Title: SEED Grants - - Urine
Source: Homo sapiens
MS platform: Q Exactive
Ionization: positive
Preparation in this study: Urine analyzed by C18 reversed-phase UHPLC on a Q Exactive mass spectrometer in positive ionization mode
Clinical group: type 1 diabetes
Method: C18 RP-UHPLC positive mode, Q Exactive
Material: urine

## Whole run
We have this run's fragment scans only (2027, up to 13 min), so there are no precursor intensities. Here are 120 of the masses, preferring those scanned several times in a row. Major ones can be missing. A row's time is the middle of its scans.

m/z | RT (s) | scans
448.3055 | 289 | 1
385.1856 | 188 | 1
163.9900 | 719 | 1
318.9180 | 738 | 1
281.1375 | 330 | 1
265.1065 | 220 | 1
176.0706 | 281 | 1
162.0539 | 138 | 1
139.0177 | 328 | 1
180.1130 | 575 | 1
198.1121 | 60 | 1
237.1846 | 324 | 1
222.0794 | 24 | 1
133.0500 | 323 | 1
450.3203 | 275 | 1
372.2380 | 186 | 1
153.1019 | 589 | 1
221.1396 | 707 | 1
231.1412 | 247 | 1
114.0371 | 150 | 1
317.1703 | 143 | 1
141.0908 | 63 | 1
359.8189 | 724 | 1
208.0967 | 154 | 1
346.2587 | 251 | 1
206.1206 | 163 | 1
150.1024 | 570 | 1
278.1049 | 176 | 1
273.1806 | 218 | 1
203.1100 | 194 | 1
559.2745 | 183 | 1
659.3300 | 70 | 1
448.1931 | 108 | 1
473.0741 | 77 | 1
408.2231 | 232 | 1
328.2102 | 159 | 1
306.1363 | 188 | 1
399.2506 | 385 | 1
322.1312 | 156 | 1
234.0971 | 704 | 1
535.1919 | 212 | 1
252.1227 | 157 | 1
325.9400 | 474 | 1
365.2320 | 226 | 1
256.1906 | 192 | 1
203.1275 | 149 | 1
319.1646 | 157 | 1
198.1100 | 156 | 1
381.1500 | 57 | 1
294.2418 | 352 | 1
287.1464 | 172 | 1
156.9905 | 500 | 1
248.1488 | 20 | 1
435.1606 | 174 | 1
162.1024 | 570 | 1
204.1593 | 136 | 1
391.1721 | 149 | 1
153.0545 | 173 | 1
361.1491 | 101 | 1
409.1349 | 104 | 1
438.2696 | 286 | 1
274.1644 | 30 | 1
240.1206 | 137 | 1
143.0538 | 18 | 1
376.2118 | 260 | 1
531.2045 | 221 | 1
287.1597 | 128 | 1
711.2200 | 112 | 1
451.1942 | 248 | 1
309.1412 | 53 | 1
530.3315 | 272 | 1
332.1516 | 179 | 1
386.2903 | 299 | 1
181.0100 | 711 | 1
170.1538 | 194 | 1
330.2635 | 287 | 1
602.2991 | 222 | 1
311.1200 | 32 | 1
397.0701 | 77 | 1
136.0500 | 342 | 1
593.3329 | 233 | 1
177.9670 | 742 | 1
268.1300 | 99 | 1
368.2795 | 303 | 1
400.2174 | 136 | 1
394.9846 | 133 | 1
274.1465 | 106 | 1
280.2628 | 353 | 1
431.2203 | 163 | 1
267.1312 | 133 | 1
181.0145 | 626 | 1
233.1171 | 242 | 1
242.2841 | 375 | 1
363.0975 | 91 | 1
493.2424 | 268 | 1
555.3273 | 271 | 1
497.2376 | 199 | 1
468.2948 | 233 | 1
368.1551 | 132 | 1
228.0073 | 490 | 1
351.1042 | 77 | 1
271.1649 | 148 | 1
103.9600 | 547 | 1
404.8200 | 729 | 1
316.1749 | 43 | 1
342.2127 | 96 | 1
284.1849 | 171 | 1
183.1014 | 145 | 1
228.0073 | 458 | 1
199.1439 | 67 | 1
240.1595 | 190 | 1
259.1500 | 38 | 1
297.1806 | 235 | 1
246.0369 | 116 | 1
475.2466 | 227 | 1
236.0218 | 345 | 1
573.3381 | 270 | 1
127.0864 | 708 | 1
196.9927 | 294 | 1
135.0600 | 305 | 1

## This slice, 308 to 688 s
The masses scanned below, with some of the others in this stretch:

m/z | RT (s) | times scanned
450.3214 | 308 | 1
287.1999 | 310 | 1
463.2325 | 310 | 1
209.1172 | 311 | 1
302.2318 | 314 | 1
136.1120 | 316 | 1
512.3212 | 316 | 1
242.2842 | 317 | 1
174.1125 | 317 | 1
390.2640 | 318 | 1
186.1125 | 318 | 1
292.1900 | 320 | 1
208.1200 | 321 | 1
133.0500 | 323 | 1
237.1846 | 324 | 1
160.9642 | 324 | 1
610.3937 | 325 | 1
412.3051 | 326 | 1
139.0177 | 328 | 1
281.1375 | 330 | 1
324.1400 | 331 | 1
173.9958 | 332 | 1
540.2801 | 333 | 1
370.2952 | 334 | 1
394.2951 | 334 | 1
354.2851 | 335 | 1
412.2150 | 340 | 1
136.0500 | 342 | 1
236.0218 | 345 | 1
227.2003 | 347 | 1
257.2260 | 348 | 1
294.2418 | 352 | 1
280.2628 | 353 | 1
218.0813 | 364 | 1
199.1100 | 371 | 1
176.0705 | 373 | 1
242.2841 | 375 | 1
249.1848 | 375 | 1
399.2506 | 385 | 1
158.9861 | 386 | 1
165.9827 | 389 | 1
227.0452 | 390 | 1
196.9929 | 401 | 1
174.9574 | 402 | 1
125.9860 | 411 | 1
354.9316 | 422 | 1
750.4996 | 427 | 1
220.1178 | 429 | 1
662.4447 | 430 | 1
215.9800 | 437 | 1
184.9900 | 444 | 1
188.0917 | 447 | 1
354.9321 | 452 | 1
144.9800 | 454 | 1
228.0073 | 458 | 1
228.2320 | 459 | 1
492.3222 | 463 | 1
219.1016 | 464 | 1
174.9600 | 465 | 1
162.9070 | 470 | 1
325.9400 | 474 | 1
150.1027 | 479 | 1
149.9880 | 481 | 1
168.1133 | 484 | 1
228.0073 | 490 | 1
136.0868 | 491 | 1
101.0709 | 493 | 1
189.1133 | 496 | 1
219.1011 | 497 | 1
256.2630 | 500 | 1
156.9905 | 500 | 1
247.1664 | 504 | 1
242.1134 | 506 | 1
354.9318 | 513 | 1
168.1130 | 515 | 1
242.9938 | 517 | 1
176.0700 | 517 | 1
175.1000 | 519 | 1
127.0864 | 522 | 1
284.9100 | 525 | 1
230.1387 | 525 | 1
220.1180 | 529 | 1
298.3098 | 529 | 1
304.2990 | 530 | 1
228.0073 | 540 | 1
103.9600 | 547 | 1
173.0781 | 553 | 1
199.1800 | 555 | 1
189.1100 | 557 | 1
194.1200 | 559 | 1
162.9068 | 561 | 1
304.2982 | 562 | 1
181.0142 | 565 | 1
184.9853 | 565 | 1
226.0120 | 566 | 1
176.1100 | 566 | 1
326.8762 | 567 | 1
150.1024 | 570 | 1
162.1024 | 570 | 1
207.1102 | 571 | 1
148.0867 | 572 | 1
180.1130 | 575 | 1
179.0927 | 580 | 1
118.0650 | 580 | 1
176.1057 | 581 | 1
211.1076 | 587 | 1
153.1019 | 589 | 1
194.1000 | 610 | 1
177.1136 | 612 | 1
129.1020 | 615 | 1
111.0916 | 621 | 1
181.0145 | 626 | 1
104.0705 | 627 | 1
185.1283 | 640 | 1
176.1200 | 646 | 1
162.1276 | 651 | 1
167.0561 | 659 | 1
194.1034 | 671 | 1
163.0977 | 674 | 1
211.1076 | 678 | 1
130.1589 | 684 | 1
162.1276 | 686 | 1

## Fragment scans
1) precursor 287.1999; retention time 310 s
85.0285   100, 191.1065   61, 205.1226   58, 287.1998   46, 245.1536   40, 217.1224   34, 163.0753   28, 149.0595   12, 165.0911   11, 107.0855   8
Ion formula C19H27O2+; adduct and structure open. Likely class: Prenol lipids.
Assigned peaks:
85.0285 C4H5O2+
107.0855 C8H11+
149.0595 C9H9O2+
163.0753 C10H11O2+
165.0911 C10H13O2+
191.1065 C12H15O2+
205.1226 C13H17O2+
217.1224 C14H17O2+
245.1536 C16H21O2+
287.1998 precursor

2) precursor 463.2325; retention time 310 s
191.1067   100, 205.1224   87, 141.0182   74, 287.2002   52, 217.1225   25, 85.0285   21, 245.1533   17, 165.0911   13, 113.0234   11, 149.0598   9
Ion formula C25H35O8+; adduct and structure open.
Assigned peaks:
85.0285 C4H5O2+
113.0234 C5H5O3+
141.0182 C6H5O4+
149.0598 C9H9O2+
165.0911 C10H13O2+
191.1067 C12H15O2+
205.1224 C13H17O2+
217.1225 C14H17O2+
245.1533 C16H21O2+
287.2002 C19H27O2+

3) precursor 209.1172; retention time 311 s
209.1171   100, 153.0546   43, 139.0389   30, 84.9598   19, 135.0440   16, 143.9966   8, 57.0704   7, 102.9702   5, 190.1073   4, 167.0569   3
Ion formula C12H17O3+; adduct and structure open.
Assigned peaks:
57.0704 C4H9+
135.0440 C8H7O2+
139.0389 C7H7O3+
153.0546 C8H9O3+
209.1171 precursor

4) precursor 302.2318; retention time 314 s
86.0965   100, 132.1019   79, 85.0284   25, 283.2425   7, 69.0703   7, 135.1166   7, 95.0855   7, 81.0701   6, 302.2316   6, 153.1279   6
Likely formula C16H31NO4 ([M+H]+, ion C16H32NO4+). Likely class: Carboxylic acids and derivatives.
Assigned peaks:
69.0703 C5H9+
81.0701 C6H9+
85.0284 C4H5O2+
86.0965 C5H12N+
95.0855 C7H11+
132.1019 C6H14NO2+
135.1166 C10H15+
153.1279 C10H17O+
302.2316 precursor

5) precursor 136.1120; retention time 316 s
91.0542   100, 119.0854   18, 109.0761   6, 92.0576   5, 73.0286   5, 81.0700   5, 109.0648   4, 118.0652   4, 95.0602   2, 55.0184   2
Ion formula C9H14N+; adduct and structure open. Likely class: Benzene and substituted derivatives.
Assigned peaks:
81.0700 C6H9+
91.0542 C7H7+
119.0854 C9H11+

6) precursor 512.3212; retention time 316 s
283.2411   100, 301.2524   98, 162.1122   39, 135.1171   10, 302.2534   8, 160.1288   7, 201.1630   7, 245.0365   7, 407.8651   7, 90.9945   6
Ion formula C27H46NO8+; adduct and structure open.
Assigned peaks:
135.1171 C10H15+
162.1122 C7H16NO3+
201.1630 C15H21+
283.2411 C21H31+
301.2524 C21H33O+

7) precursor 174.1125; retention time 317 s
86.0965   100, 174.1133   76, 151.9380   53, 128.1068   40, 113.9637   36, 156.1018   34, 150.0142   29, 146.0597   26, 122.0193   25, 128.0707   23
Likely formula C8H15NO3 ([M+H]+, ion C8H16NO3+).
Assigned peaks:
86.0965 C5H12N+
128.0707 C6H10NO2+
128.1068 C7H14NO+
156.1018 C8H14NO2+
174.1133 precursor
Chance of each structure for C8H15NO3 [M+H]+:
N-acetyl-l-leucine, CC(=O)NC(CC(C)C)C(=O)O, p=0.16
N-Acetyl-allo-isoleucine, CCC(C)C(NC(C)=O)C(=O)O, p=0.04
N-acetyl-d-norleucine, CCCCC(NC(C)=O)C(=O)O, p=0.04
none of these, p=0.76

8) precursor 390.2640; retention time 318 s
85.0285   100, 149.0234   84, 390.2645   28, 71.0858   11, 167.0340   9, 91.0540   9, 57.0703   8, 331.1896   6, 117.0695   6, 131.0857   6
Ion formula C23H36NO4+; adduct and structure open. Likely class: Fatty Acyls.
Assigned peaks:
57.0703 C4H9+
71.0858 C5H11+
85.0285 C4H5O2+
91.0540 C7H7+
117.0695 C9H9+
131.0857 C10H11+
149.0234 C8H5O3+
167.0340 C8H7O4+
331.1896 C20H27O4+
390.2645 precursor

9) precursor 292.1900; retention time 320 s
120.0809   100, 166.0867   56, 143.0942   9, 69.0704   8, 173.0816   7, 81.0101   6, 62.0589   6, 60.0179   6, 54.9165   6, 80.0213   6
Likely formula C17H25NO3 ([M+H]+, ion C17H26NO3+). Likely class: Carboxylic acids and derivatives.
Assigned peaks:
69.0704 C5H9+
120.0809 C8H10N+
166.0867 C9H12NO2+
Chance of each structure for C17H25NO3 [M+H]+:
Phe-C8:0, CCCCCCCC(=O)NC(Cc1ccccc1)C(=O)O, p=0.13
none of these, p=0.87

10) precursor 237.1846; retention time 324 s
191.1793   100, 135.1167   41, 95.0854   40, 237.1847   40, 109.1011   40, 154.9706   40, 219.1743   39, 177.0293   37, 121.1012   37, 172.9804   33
Likely formula C15H24O2 ([M+H]+, ion C15H25O2+).
Assigned peaks:
95.0854 C7H11+
109.1011 C8H13+
121.1012 C9H13+
135.1167 C10H15+
191.1793 C14H23+
219.1743 C15H23O+
237.1847 precursor
Chance of each structure for C15H24O2 [M+H]+:
farnesoic acid, CC(C)=CCCC(C)=CCCC(C)=CC(=O)O, p=0.26
Sanghuanglin, C=C1CCCC(C)(C)C1CCC(C)=CC(=O)O, p=0.06
3,5,6,10-tetramethylundeca-2,4,9-trienoic acid, CC(C)=CCCC(C)C(C)=CC(C)=CC(=O)O, p=0.04
none of these, p=0.64

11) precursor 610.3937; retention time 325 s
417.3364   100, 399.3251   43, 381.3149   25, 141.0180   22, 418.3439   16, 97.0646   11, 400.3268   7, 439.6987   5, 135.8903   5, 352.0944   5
Likely formula C33H52O9 ([M+NH4]+, ion C33H56NO9+).
Assigned peaks:
97.0646 C6H9O+
141.0180 C6H5O4+
381.3149 C27H41O+
399.3251 C27H43O2+
417.3364 C27H45O3+
418.3439 C27H46O3+•

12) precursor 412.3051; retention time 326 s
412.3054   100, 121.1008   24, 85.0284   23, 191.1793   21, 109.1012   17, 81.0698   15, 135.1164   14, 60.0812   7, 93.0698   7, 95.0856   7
Lipid: CAR 16:2;O (C23H41NO5, [M+H]+).
Assigned peaks:
60.0812 C3H10N+
81.0698 C6H9+
85.0284 C4H5O2+
93.0698 C7H9+
95.0856 C7H11+
109.1012 C8H13+
121.1008 C9H13+
135.1164 C10H15+
191.1793 C14H23+
412.3054 precursor

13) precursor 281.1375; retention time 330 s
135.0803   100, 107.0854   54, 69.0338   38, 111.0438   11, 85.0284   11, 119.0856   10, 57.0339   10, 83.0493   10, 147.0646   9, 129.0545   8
Ion formula C15H21O5+; adduct and structure open.
Assigned peaks:
57.0339 C3H5O+
69.0338 C4H5O+
83.0493 C5H7O+
85.0284 C4H5O2+
107.0854 C8H11+
111.0438 C6H7O2+
119.0856 C9H11+
129.0545 C6H9O3+
135.0803 C9H11O+
147.0646 C6H11O4+
Chance of each structure for C15H22O6 [M+H-H2O]+:
Cc1ccc(C2OC(CO)C(O)C(C(O)CO)O2)cc1C, p=0.27
Cc1ccc(C2OCC(O)C(C(O)C(O)CO)O2)cc1C, p=0.09
Cc1ccc(C2OCC(O)C(C(O)C(O)CO)O2)c(C)c1, p=0.07
none of these, p=0.57

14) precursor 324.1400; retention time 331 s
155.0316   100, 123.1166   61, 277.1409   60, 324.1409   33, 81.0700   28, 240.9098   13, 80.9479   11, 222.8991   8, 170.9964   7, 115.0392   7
Likely formula C14H23NO6 ([M+Na]+, ion C14H23NNaO6+). Likely class: Fatty Acyls.
Assigned peaks:
81.0700 C6H9+
115.0392 C5H7O3+
123.1166 C9H15+
155.0316 C5H8NaO4+
324.1409 precursor

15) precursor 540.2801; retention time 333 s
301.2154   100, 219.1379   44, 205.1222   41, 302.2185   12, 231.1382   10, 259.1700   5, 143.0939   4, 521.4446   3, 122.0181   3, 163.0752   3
Likely formula C27H38O10 ([M+NH4]+, ion C27H42NO10+).
Assigned peaks:
205.1222 C13H17O2+
219.1379 C14H19O2+
231.1382 C15H19O2+
259.1700 C17H23O2+
301.2154 C20H29O2+

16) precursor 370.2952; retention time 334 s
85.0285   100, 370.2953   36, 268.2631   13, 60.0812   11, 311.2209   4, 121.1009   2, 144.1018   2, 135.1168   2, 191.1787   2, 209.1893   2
Lipid: CAR 14:1 (C21H39NO4, [M+H]+).
Assigned peaks:
60.0812 C3H10N+
85.0285 C4H5O2+
268.2631 C17H34NO+
311.2209 C18H31O4+
370.2953 precursor

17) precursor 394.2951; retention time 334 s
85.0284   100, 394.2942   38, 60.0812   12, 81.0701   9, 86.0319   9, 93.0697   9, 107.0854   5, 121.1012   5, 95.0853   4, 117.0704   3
Ion formula C23H40NO4+; adduct and structure open. Likely class: Fatty Acyls.
Assigned peaks:
60.0812 C3H10N+
81.0701 C6H9+
85.0284 C4H5O2+
93.0697 C7H9+
107.0854 C8H11+
121.1012 C9H13+
394.2942 precursor

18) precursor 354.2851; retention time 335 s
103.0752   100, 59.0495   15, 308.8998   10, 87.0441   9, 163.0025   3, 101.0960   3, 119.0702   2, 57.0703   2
Likely formula C17H36O6 ([M+NH4]+, ion C17H40NO6+). Likely class: Organooxygen compounds.
Assigned peaks:
59.0495 C3H7O+
87.0441 C4H7O2+
103.0752 C5H11O2+
Chance of each structure for C17H36O6 [M+NH4]+:
CCCCOCCOCCOCOCCOCCOCCCC, p=0.29
none of these, p=0.71

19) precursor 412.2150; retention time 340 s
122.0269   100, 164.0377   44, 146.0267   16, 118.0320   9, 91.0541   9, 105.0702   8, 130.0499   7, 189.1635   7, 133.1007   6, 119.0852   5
Likely formula C21H33NO5S ([M+H]+, ion C21H34NO5S+). Likely class: Carboxylic acids and derivatives.
Assigned peaks:
91.0541 C7H7+
105.0702 C8H9+
118.0320 C4H8NOS+
119.0852 C9H11+
122.0269 C3H8NO2S+
130.0499 C5H8NO3+
133.1007 C10H13+
146.0267 C5H8NO2S+
164.0377 C5H10NO3S+
189.1635 C14H21+
Chance of each structure for C21H33NO5S [M+H]+:
CCCCCCCC=CC=CC=CC(CC(=O)O)SCC(NC(C)=O)C(=O)O (in silico), p=0.14
CCCCCC=CC=CC=CC(CCCC(=O)O)SCC(NC(C)=O)C(=O)O (in silico), p=0.03
none of these, p=0.83

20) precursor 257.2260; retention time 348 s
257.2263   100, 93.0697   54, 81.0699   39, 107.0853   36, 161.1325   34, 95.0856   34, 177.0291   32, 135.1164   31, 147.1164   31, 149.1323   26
Ion formula C19H29+; adduct and structure open.
Assigned peaks:
81.0699 C6H9+
93.0697 C7H9+
95.0856 C7H11+
107.0853 C8H11+
135.1164 C10H15+
147.1164 C11H15+
149.1323 C11H17+
161.1325 C12H17+
257.2263 precursor
Chance of each structure:
Androstane-3,17-diol, CC12CCC3C(CCC4CC(O)CCC43C)C1CCC2O as [M+H-2H2O]+, p=0.08
CC12CCCC1C1CC=C3CC(O)CCC3(C)C1CC2 as [M+H-H2O]+, p=0.08
CC12CCCC=C1CCC1C2CCC2(C)C(O)CCC12 as [M+H-H2O]+, p=0.08
none of these, p=0.76

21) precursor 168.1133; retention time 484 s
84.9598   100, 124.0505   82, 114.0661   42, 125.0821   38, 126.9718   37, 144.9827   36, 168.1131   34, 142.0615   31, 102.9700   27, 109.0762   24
Likely formula C8H13N3O ([M+H]+, ion C8H14N3O+).

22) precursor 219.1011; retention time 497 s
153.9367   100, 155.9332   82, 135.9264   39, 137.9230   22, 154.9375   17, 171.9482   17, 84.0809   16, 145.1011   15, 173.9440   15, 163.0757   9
Neutral losses: C2H2O3 to 145.1011. Small ions: 145.1011 C11H13+, 84.0809 C5H10N+. No formula scored well. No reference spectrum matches.

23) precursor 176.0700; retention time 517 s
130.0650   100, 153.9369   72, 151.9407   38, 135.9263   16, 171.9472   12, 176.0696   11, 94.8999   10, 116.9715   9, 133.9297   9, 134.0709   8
Tentatively Indole-3-acetic acid, O=C(O)Cc1c[nH]c2ccccc12 (C10H9NO2, [M+H]+).

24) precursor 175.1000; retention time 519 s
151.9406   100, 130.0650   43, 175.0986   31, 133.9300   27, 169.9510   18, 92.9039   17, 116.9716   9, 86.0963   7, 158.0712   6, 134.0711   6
Small ions: 130.0650 C9H8N+, 86.0963 C5H12N+. No formula scored well. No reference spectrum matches.

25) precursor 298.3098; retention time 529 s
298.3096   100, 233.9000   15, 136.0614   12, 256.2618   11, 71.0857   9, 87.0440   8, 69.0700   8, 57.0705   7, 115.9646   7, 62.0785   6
Ion formula probably C19H40NO+.

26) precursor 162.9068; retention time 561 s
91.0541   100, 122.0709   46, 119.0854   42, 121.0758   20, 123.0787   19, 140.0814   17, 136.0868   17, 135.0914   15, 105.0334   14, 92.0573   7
No formula scored well. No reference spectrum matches.

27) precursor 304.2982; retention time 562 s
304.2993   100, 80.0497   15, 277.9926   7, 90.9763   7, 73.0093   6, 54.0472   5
Ion formula probably C21H38N+.
Assigned peaks:
80.0497 C5H6N+
304.2993 precursor

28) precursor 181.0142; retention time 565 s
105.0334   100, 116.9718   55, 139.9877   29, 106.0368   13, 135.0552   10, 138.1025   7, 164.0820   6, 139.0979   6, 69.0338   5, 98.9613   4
Reads as inorganic or metal-containing ion.

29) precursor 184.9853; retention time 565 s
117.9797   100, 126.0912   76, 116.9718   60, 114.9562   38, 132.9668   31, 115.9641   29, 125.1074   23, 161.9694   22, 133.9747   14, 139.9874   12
Reads as inorganic or metal-containing ion.

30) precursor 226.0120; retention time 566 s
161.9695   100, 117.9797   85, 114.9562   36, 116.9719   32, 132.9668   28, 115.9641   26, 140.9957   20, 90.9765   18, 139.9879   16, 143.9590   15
Reads as inorganic or metal-containing ion.

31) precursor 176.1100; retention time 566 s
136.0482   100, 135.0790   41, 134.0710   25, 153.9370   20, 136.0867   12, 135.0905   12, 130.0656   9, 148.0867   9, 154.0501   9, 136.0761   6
No formula scored well. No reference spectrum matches.

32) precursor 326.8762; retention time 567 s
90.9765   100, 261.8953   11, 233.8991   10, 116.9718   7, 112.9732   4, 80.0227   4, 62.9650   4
Reads as inorganic or metal-containing ion.

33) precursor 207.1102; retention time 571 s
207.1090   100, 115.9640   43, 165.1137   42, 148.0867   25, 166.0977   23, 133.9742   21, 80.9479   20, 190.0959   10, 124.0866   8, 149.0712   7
Small ions: 148.0867 C8H10N3+. No formula scored well. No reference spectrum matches.

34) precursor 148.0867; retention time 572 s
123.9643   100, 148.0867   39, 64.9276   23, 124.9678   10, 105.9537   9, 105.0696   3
Ion formula probably C8H10N3+. Possibly formed in the source. Some main peaks are unassigned, so the spectrum may be mixed.

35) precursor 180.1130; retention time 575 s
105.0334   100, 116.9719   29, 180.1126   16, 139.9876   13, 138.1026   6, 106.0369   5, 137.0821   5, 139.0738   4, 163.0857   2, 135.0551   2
Likely formula C9H13N3O ([M+H]+, ion C9H14N3O+).
Assigned peaks:
105.0334 C7H5O+
138.1026 C7H12N3+
180.1126 precursor

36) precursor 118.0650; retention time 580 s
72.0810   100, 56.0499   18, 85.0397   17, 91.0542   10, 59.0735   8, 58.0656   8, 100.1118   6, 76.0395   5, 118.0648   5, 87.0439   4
Ion formula C8H8N+; adduct and structure open. This scan alone may not settle the call.

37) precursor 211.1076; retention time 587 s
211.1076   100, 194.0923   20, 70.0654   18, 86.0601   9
Likely formula C10H14N2O3 ([M+H]+, ion C10H15N2O3+). Likely class: Carboxylic acids and derivatives. This scan alone may not settle the call.
Assigned peaks:
70.0654 C4H8N+
86.0601 C4H8NO+
211.1076 precursor
Chance of each structure for C10H14N2O3 [M+H]+:
Cyclic-Pro-hyp, O=C1C2CC(O)CN2C(=O)C2CCCN12, p=0.39
Pelopurin A, O=C1C2CCCN2C(=O)C2(O)CCCN12, p=0.04
none of these, p=0.57

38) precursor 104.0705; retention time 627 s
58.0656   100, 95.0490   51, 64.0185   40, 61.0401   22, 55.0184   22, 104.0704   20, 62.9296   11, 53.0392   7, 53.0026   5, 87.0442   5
Likely formula C4H9NO2 ([M+H]+, ion C4H10NO2+).

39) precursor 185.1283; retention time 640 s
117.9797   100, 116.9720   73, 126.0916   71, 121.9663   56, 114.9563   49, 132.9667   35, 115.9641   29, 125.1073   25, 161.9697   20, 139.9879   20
Ion formula C9H17N2O2+; adduct and structure open. Some main peaks are unassigned, so the spectrum may be mixed.

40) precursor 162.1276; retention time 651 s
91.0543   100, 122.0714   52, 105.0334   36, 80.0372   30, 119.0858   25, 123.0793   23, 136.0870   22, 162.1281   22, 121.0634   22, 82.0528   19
Ion formula C11H16N+; adduct and structure open.

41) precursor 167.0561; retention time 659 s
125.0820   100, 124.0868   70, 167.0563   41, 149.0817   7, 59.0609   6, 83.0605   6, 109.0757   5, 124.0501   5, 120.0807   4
Ion formula probably C6H7N4O2+. This scan alone may not settle the call. Some main peaks are unassigned, so the spectrum may be mixed.

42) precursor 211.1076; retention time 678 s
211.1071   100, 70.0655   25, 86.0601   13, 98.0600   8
Likely formula C10H14N2O3 ([M+H]+, ion C10H15N2O3+). Likely class: Carboxylic acids and derivatives.
Assigned peaks:
70.0655 C4H8N+
86.0601 C4H8NO+
98.0600 C5H8NO+
211.1071 precursor
Chance of each structure for C10H14N2O3 [M+H]+:
Cyclic-Pro-hyp, O=C1C2CC(O)CN2C(=O)C2CCCN12, p=0.37
2-[[2-(prop-2-enylamino)acetyl]amino]pent-4-ynoic acid, C#CCC(NC(=O)CNCC=C)C(=O)O, p=0.03
none of these, p=0.60

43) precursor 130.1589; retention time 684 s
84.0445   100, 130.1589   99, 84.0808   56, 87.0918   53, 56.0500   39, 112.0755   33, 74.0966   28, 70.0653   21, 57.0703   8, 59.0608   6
Ion formula C8H20N+; adduct and structure open.

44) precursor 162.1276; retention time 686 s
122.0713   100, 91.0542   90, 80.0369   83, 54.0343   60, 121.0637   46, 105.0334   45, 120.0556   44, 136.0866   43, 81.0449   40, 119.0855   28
Ion formula C11H16N+; adduct and structure open. Some main peaks are unassigned, so the spectrum may be mixed.

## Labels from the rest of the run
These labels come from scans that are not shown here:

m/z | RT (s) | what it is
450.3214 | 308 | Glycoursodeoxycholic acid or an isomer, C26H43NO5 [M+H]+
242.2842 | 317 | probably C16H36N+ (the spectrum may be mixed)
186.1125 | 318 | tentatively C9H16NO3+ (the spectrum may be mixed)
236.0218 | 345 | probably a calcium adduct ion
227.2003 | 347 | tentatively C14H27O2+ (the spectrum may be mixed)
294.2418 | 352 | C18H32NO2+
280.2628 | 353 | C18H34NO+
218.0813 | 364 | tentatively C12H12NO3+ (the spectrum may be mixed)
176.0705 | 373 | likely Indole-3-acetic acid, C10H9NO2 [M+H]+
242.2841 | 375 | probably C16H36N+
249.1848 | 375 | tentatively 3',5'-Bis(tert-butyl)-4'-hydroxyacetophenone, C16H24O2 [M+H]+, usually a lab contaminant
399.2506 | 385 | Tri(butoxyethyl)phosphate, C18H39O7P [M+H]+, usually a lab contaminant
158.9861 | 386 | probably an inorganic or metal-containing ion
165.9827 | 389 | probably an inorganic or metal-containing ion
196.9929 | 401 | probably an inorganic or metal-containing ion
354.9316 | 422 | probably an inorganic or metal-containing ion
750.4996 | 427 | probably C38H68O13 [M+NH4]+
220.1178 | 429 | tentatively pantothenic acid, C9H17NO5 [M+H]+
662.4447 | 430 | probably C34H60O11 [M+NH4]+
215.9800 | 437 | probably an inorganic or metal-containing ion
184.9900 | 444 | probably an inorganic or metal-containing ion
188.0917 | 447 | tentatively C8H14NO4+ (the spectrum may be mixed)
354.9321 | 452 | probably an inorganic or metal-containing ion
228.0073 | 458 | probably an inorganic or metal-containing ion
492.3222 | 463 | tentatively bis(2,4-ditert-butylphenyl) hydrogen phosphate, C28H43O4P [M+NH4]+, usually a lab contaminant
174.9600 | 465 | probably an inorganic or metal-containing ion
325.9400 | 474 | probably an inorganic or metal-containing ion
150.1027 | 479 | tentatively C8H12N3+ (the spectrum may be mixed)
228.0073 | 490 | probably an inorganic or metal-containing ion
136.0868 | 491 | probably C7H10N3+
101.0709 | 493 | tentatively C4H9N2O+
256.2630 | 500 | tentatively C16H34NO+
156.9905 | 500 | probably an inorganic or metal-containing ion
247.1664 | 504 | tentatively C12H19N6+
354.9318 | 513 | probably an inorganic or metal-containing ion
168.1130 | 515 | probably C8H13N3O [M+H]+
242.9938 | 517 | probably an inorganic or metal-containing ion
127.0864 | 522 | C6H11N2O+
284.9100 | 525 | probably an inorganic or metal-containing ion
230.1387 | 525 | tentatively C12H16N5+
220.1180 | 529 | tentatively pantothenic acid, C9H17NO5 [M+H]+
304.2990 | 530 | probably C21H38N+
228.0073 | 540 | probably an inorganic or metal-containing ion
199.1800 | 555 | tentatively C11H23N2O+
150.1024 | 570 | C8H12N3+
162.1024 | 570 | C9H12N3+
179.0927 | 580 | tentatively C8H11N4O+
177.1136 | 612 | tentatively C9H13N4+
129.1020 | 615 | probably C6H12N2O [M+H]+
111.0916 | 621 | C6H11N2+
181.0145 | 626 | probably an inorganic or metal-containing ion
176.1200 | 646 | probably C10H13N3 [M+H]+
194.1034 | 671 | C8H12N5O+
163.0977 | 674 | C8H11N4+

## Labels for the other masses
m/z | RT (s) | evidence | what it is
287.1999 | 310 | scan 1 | C19H27O2+
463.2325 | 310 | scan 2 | C25H35O8+
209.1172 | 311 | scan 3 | C12H17O3+
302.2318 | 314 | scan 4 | probably C16H31NO4 [M+H]+
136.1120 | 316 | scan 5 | C9H14N+
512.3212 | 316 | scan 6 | C27H46NO8+
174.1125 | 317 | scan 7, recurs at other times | probably C8H15NO3 [M+H]+ (perhaps background, or a peak's tail)
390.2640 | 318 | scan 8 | C23H36NO4+
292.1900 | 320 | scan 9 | probably C17H25NO3 [M+H]+
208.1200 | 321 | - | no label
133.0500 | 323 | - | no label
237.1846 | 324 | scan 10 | probably C15H24O2 [M+H]+
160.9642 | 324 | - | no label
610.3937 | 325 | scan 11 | probably C33H52O9 [M+NH4]+
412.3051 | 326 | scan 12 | CAR 16:2;O, C23H41NO5 [M+H]+
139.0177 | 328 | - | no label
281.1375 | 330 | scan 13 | C15H21O5+
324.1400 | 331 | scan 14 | probably C14H23NO6 [M+Na]+
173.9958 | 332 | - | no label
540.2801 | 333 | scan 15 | probably C27H38O10 [M+NH4]+
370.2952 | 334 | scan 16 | CAR 14:1, C21H39NO4 [M+H]+
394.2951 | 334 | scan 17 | C23H40NO4+
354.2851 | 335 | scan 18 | probably C17H36O6 [M+NH4]+
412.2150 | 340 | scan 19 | probably C21H33NO5S [M+H]+
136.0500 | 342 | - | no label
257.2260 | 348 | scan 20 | C19H29+
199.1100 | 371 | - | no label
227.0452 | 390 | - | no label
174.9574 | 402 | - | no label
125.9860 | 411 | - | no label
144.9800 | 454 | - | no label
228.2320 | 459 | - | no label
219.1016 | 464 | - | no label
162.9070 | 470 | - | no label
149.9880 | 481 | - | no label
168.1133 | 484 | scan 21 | probably C8H13N3O [M+H]+
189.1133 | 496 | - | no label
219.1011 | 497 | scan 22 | no label
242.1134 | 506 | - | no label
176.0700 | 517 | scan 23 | tentatively Indole-3-acetic acid, C10H9NO2 [M+H]+
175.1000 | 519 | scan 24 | no label
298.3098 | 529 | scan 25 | tentatively C19H40NO+
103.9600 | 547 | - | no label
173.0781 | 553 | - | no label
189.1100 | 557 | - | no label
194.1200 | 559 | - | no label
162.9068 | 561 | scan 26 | no label
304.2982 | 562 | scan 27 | tentatively C21H38N+
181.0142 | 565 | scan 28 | probably an inorganic or metal-containing ion
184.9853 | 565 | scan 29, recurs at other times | probably an inorganic or metal-containing ion (perhaps background, or a peak's tail)
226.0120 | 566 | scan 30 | probably an inorganic or metal-containing ion
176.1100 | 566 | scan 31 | no label
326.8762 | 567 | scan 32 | probably an inorganic or metal-containing ion
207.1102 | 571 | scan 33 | no label
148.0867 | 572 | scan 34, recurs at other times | tentatively C8H10N3+ (the spectrum may be mixed) (perhaps background, or a peak's tail)
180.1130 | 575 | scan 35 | probably C9H13N3O [M+H]+
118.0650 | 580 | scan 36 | probably C8H8N+
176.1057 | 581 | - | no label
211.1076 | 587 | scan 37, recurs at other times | probably C10H14N2O3 [M+H]+ (perhaps background, or a peak's tail)
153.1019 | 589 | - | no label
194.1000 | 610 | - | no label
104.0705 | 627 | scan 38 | probably C4H9NO2 [M+H]+
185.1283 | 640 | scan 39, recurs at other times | probably C9H17N2O2+ (the spectrum may be mixed) (perhaps background, or a peak's tail)
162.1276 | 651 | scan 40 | probably C11H16N+
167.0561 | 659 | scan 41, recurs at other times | tentatively C6H7N4O2+ (the spectrum may be mixed) (perhaps background, or a peak's tail)
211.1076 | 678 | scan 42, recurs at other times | probably C10H14N2O3 [M+H]+ (perhaps background, or a peak's tail)
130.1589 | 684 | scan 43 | probably C8H20N+
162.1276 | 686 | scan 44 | probably C11H16N+ (the spectrum may be mixed)